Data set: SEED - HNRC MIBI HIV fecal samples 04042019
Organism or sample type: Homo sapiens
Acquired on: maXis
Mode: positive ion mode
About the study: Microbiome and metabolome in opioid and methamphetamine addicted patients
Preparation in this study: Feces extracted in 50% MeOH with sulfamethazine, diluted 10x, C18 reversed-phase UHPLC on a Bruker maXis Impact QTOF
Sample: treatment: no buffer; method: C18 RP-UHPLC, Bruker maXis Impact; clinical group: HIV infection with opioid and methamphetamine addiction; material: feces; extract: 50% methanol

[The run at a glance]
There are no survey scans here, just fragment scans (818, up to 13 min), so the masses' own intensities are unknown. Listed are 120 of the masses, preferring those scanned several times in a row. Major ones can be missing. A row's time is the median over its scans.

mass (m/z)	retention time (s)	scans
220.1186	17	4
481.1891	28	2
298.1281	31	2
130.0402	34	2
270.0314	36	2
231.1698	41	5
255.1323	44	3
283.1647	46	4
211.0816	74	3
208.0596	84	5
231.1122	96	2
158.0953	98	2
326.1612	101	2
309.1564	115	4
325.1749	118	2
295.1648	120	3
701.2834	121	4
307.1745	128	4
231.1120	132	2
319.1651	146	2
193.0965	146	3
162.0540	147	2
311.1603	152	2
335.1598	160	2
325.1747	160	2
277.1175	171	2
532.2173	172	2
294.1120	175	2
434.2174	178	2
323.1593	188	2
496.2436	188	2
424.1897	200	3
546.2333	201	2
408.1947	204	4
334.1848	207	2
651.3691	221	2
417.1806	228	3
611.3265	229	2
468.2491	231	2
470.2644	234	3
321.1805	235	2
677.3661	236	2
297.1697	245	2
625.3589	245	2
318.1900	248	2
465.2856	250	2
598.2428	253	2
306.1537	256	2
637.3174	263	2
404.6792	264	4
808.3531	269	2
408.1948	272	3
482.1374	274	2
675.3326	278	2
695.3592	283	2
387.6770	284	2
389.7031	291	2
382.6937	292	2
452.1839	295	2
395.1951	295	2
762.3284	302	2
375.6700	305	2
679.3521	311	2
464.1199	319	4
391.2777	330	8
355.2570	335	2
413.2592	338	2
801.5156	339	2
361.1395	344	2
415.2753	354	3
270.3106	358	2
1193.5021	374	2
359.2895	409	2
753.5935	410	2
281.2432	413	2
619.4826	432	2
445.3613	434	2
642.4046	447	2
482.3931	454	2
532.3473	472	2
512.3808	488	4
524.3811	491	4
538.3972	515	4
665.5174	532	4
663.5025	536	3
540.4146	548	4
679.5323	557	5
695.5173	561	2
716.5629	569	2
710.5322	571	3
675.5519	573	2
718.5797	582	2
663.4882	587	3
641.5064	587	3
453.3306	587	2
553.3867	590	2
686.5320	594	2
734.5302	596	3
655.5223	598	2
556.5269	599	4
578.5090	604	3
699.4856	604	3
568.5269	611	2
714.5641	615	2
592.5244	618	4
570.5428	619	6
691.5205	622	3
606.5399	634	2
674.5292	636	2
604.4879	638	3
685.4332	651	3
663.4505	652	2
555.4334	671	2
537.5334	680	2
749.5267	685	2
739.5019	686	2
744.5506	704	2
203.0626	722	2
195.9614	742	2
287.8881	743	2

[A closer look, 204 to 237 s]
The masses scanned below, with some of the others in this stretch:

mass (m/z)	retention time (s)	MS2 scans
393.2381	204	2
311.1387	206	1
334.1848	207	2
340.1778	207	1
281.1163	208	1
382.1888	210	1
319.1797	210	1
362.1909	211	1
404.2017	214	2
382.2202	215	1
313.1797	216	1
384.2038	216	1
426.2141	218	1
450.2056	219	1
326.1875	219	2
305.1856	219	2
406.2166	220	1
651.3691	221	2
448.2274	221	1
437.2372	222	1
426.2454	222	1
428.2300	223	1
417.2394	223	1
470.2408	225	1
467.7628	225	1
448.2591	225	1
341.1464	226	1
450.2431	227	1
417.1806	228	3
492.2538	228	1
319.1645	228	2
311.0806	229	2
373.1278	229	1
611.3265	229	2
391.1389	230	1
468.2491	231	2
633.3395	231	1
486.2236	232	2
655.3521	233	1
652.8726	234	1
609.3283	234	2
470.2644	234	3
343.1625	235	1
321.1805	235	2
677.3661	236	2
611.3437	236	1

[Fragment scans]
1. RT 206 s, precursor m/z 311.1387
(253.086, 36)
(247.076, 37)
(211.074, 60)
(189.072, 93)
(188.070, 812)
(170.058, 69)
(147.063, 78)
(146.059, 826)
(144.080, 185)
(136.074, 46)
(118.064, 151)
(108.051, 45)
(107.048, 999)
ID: Ion formula probably C18H19N2O3+.
Peaks:
- 211.074 = C14H11O2+
- 188.070 = C11H10NO2+
- 170.058 = C11H8NO+
- 146.059 = C9H8NO+
- 144.080 = C10H10N+
- 136.074 = C8H10NO+
- 118.064 = C8H8N+
- 107.048 = C7H7O+

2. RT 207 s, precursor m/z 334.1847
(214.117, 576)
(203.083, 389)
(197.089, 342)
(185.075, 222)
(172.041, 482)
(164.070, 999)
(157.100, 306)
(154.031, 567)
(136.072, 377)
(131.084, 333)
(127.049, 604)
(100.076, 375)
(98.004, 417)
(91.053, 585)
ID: Ion formula probably C15H28NO7+. The call may need more than this one scan.
Peaks:
- 164.070 = C9H10NO2+
- 157.100 = C12H13+
- 131.084 = C10H11+
- 100.076 = C5H10NO+
- 91.053 = C7H7+

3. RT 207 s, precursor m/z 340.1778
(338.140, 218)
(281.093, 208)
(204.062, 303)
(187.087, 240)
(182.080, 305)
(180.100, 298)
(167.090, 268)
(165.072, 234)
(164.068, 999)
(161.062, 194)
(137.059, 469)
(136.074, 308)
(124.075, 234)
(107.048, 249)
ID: Ion formula probably C14H30NO6S+. This scan alone may not settle the call.
Peaks:
- 182.080 = C9H12NO3+
- 180.100 = C10H14NO2+
- 167.090 = C6H15O5+
- 164.068 = C9H10NO2+
- 161.062 = C7H13O2S+
- 137.059 = C8H9O2+
- 136.074 = C8H10NO+
- 124.075 = C7H10NO+
- 107.048 = C7H7O+

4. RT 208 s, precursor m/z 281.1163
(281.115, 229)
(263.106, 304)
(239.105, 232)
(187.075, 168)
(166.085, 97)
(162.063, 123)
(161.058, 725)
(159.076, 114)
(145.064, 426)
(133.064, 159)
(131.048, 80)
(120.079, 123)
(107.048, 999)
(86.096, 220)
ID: Mass differences fit H2O to 263.106, C2H2O to 239.105. Fragments with one fitting formula: 86.096 C5H12N+. Formula: undetermined. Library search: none.

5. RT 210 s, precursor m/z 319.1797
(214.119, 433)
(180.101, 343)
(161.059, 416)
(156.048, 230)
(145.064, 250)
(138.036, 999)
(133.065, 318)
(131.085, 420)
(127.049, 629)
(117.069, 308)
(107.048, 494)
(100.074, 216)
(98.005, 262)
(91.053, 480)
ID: Fragments with one fitting formula: 131.085 C10H11+. Formula: undetermined. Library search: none.

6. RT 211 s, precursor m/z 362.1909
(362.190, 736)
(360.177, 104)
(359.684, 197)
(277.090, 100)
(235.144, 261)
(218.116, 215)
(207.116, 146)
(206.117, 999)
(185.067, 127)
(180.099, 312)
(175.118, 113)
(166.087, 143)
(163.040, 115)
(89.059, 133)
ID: Fragments with one fitting formula: 89.059 C4H9O2+. Formula: undetermined. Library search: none.

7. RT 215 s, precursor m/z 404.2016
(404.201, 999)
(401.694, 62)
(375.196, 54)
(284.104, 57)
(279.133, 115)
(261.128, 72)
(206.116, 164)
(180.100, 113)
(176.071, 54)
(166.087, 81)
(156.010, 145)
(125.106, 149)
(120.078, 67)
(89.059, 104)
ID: Ion formula probably C20H31NNaO6+. Another ion of the same compound would help confirm this.
Peaks:
- 404.201 = precursor
- 261.128 = C10H22NaO6+
- 206.116 = C12H16NO2+
- 176.071 = C10H10NO2+
- 120.078 = C6H11NNa+
- 89.059 = C4H9O2+

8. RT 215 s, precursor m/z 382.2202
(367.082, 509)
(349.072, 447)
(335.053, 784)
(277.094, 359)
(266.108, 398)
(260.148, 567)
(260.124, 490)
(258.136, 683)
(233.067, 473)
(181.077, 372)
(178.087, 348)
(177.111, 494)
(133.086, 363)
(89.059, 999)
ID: Ion formula probably C20H32NO6+. This scan alone may not settle the call.

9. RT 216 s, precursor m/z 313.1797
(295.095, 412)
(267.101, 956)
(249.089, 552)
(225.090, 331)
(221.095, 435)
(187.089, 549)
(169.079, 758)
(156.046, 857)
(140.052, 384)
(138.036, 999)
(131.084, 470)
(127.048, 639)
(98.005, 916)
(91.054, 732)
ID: Fragments with one fitting formula: 91.054 C7H7+. Formula: undetermined. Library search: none.

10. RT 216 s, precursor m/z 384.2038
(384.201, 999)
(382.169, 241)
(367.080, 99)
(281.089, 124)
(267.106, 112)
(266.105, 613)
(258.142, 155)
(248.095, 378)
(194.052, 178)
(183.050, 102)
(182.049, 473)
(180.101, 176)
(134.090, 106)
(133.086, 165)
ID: Ion formula probably C23H27N3NaO+. This scan alone may not settle the call.

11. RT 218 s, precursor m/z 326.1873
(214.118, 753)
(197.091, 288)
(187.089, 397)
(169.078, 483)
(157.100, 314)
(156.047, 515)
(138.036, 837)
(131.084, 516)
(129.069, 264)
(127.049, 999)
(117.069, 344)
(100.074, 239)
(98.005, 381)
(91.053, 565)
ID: Fragments with one fitting formula: 157.100 C12H13+. Formula: undetermined. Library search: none.

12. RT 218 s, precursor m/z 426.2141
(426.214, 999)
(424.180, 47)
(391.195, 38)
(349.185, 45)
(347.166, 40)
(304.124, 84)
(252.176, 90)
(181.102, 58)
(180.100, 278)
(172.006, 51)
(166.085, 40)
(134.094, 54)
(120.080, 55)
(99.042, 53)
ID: Ion formula probably C22H28N5O4+. This scan alone may not settle the call.
Peaks:
- 426.214 = precursor
- 349.185 = C17H25N4O4+
- 347.166 = C17H23N4O4+
- 180.100 = C10H14NO2+
- 166.085 = C9H12NO2+
- 134.094 = C9H12N+
- 120.080 = C8H10N+
- 99.042 = C5H7O2+

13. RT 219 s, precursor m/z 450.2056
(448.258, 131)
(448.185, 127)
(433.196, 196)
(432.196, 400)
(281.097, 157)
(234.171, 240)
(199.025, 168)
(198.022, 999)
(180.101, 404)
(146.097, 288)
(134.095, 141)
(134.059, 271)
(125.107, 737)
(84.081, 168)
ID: Likely formula C22H31N3O5S ([M+H]+, ion C22H32N3O5S+). This scan alone may not settle the call.
Peaks:
- 432.196 = C22H30N3O4S+
- 198.022 = C8H8NO3S+
- 180.101 = C10H14NO2+
- 146.097 = C7H16NS+
- 134.095 = C9H12N+
- 134.059 = C8H8NO+
- 125.107 = C7H13N2+
- 84.081 = C5H10N+
Possible structures for C22H31N3O5S [M+H]+ (probability):
- CC(=O)Nc1ccc(S(=O)(=O)N(CC(O)C(N)Cc2ccccc2)CC(C)(C)O)cc1 (in silico) (0.10)
- CC(=O)Nc1ccc(S(=O)(=O)N(CC(C)CO)CC(O)C(N)Cc2ccccc2)cc1 (in silico) (0.03)
- something else (0.87)

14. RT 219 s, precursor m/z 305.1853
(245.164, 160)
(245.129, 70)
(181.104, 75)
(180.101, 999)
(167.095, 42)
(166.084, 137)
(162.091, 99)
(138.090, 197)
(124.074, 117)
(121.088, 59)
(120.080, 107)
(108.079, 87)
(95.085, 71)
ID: Composition C17H25N2O3+; not identified further.
Peaks:
- 245.164 = C15H21N2O+
- 180.101 = C10H14NO2+
- 166.084 = C9H12NO2+
- 162.091 = C10H12NO+
- 138.090 = C8H12NO+
- 124.074 = C7H10NO+
- 120.080 = C8H10N+
- 108.079 = C7H10N+
- 95.085 = C7H11+

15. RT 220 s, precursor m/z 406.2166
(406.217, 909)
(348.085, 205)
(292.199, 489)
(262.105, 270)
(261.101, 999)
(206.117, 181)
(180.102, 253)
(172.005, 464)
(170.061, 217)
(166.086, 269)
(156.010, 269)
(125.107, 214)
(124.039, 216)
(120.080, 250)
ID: Fragments with one fitting formula: 125.107 C7H13N2+, 120.080 C8H10N+. Formula: undetermined. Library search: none.

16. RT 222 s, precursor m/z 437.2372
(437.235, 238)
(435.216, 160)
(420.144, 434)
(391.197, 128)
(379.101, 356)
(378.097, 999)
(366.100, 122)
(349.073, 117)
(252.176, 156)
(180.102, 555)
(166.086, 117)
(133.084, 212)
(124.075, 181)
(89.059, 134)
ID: Mass differences fit C2H6O to 391.197. Fragments with one fitting formula: 89.059 C4H9O2+. Formula: undetermined. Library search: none.

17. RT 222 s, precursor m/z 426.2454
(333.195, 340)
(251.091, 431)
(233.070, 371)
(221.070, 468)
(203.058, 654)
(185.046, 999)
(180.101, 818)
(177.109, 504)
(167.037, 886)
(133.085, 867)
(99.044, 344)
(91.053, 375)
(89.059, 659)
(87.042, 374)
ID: Fragments with one fitting formula: 99.044 C5H7O2+, 89.059 C4H9O2+, 87.042 C4H7O2+. Formula: undetermined. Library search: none.

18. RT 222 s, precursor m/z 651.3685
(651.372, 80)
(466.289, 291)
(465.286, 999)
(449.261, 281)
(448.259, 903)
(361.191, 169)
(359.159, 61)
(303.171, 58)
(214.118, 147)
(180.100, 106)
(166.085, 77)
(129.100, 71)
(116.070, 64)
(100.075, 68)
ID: Likely formula C35H50N6O4S ([M+H]+, ion C35H51N6O4S+). Likely class: Carboxylic acids and derivatives.
Peaks:
- 180.100 = C10H14NO2+
- 166.085 = C9H12NO2+
- 116.070 = C5H10NO2+
- 100.075 = C5H10NO+
Possible structures for C35H50N6O4S [M+H]+ (probability):
- CC(CO)c1nc(CN(C)C(=O)NC(CCN2CCOCC2)C(=O)NC(CCC(N)Cc2ccccc2)Cc2ccccc2)cs1 (0.27)
- CN(Cc1csc(C(C)(C)O)n1)C(=O)NC(CCN1CCOCC1)C(=O)NC(CCC(N)Cc1ccccc1)Cc1ccccc1 (0.07)
- something else (0.66)

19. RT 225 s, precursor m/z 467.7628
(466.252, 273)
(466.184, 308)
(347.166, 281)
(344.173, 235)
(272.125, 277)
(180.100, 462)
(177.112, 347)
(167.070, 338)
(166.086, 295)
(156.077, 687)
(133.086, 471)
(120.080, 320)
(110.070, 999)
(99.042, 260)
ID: Fragments with one fitting formula: 120.080 C8H10N+. Formula: undetermined. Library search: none.

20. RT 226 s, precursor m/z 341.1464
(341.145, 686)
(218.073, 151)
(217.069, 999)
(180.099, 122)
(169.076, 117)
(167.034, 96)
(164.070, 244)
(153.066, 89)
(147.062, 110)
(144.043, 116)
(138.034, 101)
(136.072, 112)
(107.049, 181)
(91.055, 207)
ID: Likely formula C17H22N2O4 ([M+Na]+, ion C17H22N2NaO4+). Another ion of the same compound would help confirm this.
Peaks:
- 341.145 = precursor
- 169.076 = C11H9N2+
- 164.070 = C9H10NO2+
- 144.043 = C9H6NO+
- 136.072 = C6H11NNaO+
- 107.049 = C7H7O+
- 91.055 = C7H7+

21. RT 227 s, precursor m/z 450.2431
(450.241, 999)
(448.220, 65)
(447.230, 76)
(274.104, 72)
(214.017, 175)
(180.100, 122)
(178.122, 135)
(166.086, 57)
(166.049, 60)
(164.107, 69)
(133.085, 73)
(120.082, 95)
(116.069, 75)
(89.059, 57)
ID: Fragments with one fitting formula: 116.069 C5H10NO2+, 89.059 C4H9O2+. Formula: undetermined. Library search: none.

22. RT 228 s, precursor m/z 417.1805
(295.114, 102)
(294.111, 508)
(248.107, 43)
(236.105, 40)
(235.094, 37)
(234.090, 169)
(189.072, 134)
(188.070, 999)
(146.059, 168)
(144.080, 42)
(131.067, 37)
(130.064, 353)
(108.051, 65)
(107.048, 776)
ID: Likely formula C25H24N2O4 ([M+H]+, ion C25H25N2O4+).
Peaks:
- 294.111 = C18H16NO3+
- 248.107 = C17H14NO+
- 236.105 = C16H14NO+
- 234.090 = C16H12NO+
- 188.070 = C11H10NO2+
- 146.059 = C9H8NO+
- 144.080 = C10H10N+
- 130.064 = C9H8N+
- 107.048 = C7H7O+

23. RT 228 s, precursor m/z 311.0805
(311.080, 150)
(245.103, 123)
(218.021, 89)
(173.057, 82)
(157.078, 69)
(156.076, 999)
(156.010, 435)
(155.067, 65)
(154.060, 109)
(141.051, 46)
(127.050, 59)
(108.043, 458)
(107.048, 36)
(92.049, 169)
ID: Likely Sulfadimethoxine, COc1cc(NS(=O)(=O)c2ccc(N)cc2)nc(OC)n1 (C12H14N4O4S, [M+H]+). Likely class: Benzene and substituted derivatives.
Peaks:
- 311.080 = precursor
- 245.103 = C12H13N4O2+
- 218.021 = C6H8N3O4S+ (*S(=O)(=O)Nc1cc(OC)nc(OC)n1)
- 156.076 = C6H10N3O2+ (*Nc1cc(OC)nc(OC)n1)
- 156.010 = C6H6NO2S+ (*S(=O)(=O)c1ccc(N)cc1)
- 154.060 = C6H8N3O2+ (*Nc1cc(OC)nc(OC)n1)
- 127.050 = C5H7N2O2+
- 108.043 = C6H6NO+
- 92.049 = C6H6N+ (*c1ccc(N)cc1)
Possible structures for C12H14N4O4S [M+H]+ (probability):
- Sulfadimethoxine, COc1cc(NS(=O)(=O)c2ccc(N)cc2)nc(OC)n1 (0.79)
- sulphamoprine, COc1cc(OC)nc(NS(=O)(=O)c2ccc(N)cc2)n1 (0.09)
- Sulfadoxine, COc1ncnc(NS(=O)(=O)c2ccc(N)cc2)c1OC (0.05)
- something else (0.07)

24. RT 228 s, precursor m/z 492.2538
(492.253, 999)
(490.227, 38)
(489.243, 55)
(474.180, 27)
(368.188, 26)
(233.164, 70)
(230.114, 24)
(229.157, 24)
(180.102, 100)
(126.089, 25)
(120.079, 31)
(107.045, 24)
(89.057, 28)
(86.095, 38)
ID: Fragments with one fitting formula: 86.095 C5H12N+. Formula: undetermined. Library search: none.

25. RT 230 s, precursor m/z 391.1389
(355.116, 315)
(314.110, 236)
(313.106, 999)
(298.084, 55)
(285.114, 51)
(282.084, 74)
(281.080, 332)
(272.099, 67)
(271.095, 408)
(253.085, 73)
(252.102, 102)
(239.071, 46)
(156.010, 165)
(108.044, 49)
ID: Likely formula C20H22O8 ([M+H]+, ion C20H23O8+).
Peaks:
- 355.116 = C20H19O6+
- 313.106 = C18H17O5+
- 281.080 = C17H13O4+
- 271.095 = C16H15O4+
- 253.085 = C16H13O3+
Possible structures for C20H22O8 [M+H]+ (probability):
- COc1cc(CCC(=O)O)cc(-c2cc(CCC(=O)O)cc(OC)c2O)c1O (0.30)
- COc1ccc(-c2c(CCC(=O)O)cc(OC)c(OC)c2OC)c(C(=O)O)c1 (0.04)
- something else (0.66)

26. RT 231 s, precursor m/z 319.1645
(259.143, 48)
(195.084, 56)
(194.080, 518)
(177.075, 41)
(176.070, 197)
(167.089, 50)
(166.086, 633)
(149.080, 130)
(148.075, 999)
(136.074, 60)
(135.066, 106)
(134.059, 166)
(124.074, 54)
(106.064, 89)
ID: Comes out with scan 20, and together they fit one molecule, C17H22N2O4, as [M+Na]+ there and [M+H]+ here. The ion is then C17H23N2O4+.
Peaks:
- 259.143 = C15H19N2O2+
- 194.080 = C10H12NO3+
- 176.070 = C10H10NO2+
- 166.086 = C9H12NO2+
- 148.075 = C9H10NO+
- 136.074 = C8H10NO+
- 134.059 = C8H8NO+
- 124.074 = C7H10NO+
- 106.064 = C7H8N+

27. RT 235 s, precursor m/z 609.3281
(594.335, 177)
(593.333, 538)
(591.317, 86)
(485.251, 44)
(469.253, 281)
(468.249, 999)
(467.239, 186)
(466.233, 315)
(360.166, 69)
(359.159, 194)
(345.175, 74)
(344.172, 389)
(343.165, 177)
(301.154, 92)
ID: Likely formula C33H44N4O7 ([M+H]+, ion C33H45N4O7+). Likely class: Tetrapyrroles and derivatives.
Peaks:
- 591.317 = C33H43N4O6+
- 485.251 = C28H37O7+
- 467.239 = C28H35O6+
- 360.166 = C22H22N3O2+
- 344.172 = C22H22N3O+
Possible structures for C33H44N4O7 [M+H]+ (probability):
- C=CC1=C(C)C(Cc2[nH]c(Cc3[nH]c(CC4NC(=O)C(C)C4CCO)c(C)c3CCC(=O)O)c(CCC(=O)O)c2C)NC1=O (0.15)
- C=CC1=C(C)C(C(O)C2NC(=Cc3[nH]c(CC4NC(=O)C(C)C4CC)c(C)c3CCC(=O)O)C(CCC(=O)O)=C2C)NC1=O (in silico) (0.03)
- something else (0.82)

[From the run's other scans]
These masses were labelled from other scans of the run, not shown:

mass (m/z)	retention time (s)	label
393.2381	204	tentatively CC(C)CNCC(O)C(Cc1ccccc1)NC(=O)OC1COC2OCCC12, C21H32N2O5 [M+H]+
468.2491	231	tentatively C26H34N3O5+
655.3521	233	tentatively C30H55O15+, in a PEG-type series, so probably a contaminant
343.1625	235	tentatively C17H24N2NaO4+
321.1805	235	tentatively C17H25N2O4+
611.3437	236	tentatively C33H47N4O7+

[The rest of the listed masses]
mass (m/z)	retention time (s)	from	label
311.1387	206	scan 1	tentatively C18H19N2O3+
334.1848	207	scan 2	tentatively C15H28NO7+
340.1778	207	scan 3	tentatively C14H30NO6S+, in a PEG-type series, so probably a contaminant
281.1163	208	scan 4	unknown
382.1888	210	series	likely an ethoxylated polymer, in a series 44.026 Da apart in neutral mass
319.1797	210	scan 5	unknown
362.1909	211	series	likely an ethoxylated polymer, in a series 44.026 Da apart in neutral mass
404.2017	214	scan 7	tentatively C20H31NNaO6+, in a PEG-type series, so probably a contaminant
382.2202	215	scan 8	tentatively C20H32NO6+
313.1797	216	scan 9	unknown
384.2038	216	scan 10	tentatively C23H27N3NaO+
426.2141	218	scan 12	tentatively C22H28N5O4+
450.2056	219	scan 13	probably C22H31N3O5S [M+H]+
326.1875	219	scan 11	unknown
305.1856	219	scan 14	C17H25N2O3+
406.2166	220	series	likely an ethoxylated polymer, in a series 44.026 Da apart in neutral mass
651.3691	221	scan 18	probably C35H50N6O4S [M+H]+
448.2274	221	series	likely an ethoxylated polymer, in a series 44.026 Da apart in neutral mass
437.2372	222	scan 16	unknown
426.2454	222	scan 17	unknown
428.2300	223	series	likely an ethoxylated polymer, in a series 44.026 Da apart in neutral mass
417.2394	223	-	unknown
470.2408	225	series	likely an ethoxylated polymer, in a series 44.026 Da apart in neutral mass
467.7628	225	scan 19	unknown
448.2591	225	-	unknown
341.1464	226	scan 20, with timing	probably [M+Na]+ of the molecule that gives 319.1645 (C17H22N2O4)
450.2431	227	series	likely an ethoxylated polymer, in a series 44.026 Da apart in neutral mass
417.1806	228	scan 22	probably C25H24N2O4 [M+H]+
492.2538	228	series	likely an ethoxylated polymer, in a series 44.026 Da apart in neutral mass
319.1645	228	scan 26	probably C17H22N2O4 [M+H]+
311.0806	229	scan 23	likely Sulfadimethoxine, C12H14N4O4S [M+H]+, often an added standard
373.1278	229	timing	probably [M+H-H2O]+ of the molecule that gives 391.1389 (C20H22O8)
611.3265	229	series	likely an ethoxylated polymer, in a series 44.026 Da apart in neutral mass
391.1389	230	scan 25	probably C20H22O8 [M+H]+
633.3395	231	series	likely an ethoxylated polymer, in a series 44.026 Da apart in neutral mass
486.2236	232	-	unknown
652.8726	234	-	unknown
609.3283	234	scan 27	probably C33H44N4O7 [M+H]+
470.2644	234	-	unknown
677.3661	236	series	likely an ethoxylated polymer, in a series 44.026 Da apart in neutral mass

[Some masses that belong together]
- At 228 s, 2 masses probably come from one molecule, C17H22N2O4: 319.1645 [M+H]+ and 341.1464 [M+Na]+.
- At 230 s, 2 masses probably come from one molecule, C20H22O8: 391.1389 [M+H]+ and 373.1278 [M+H-H2O]+.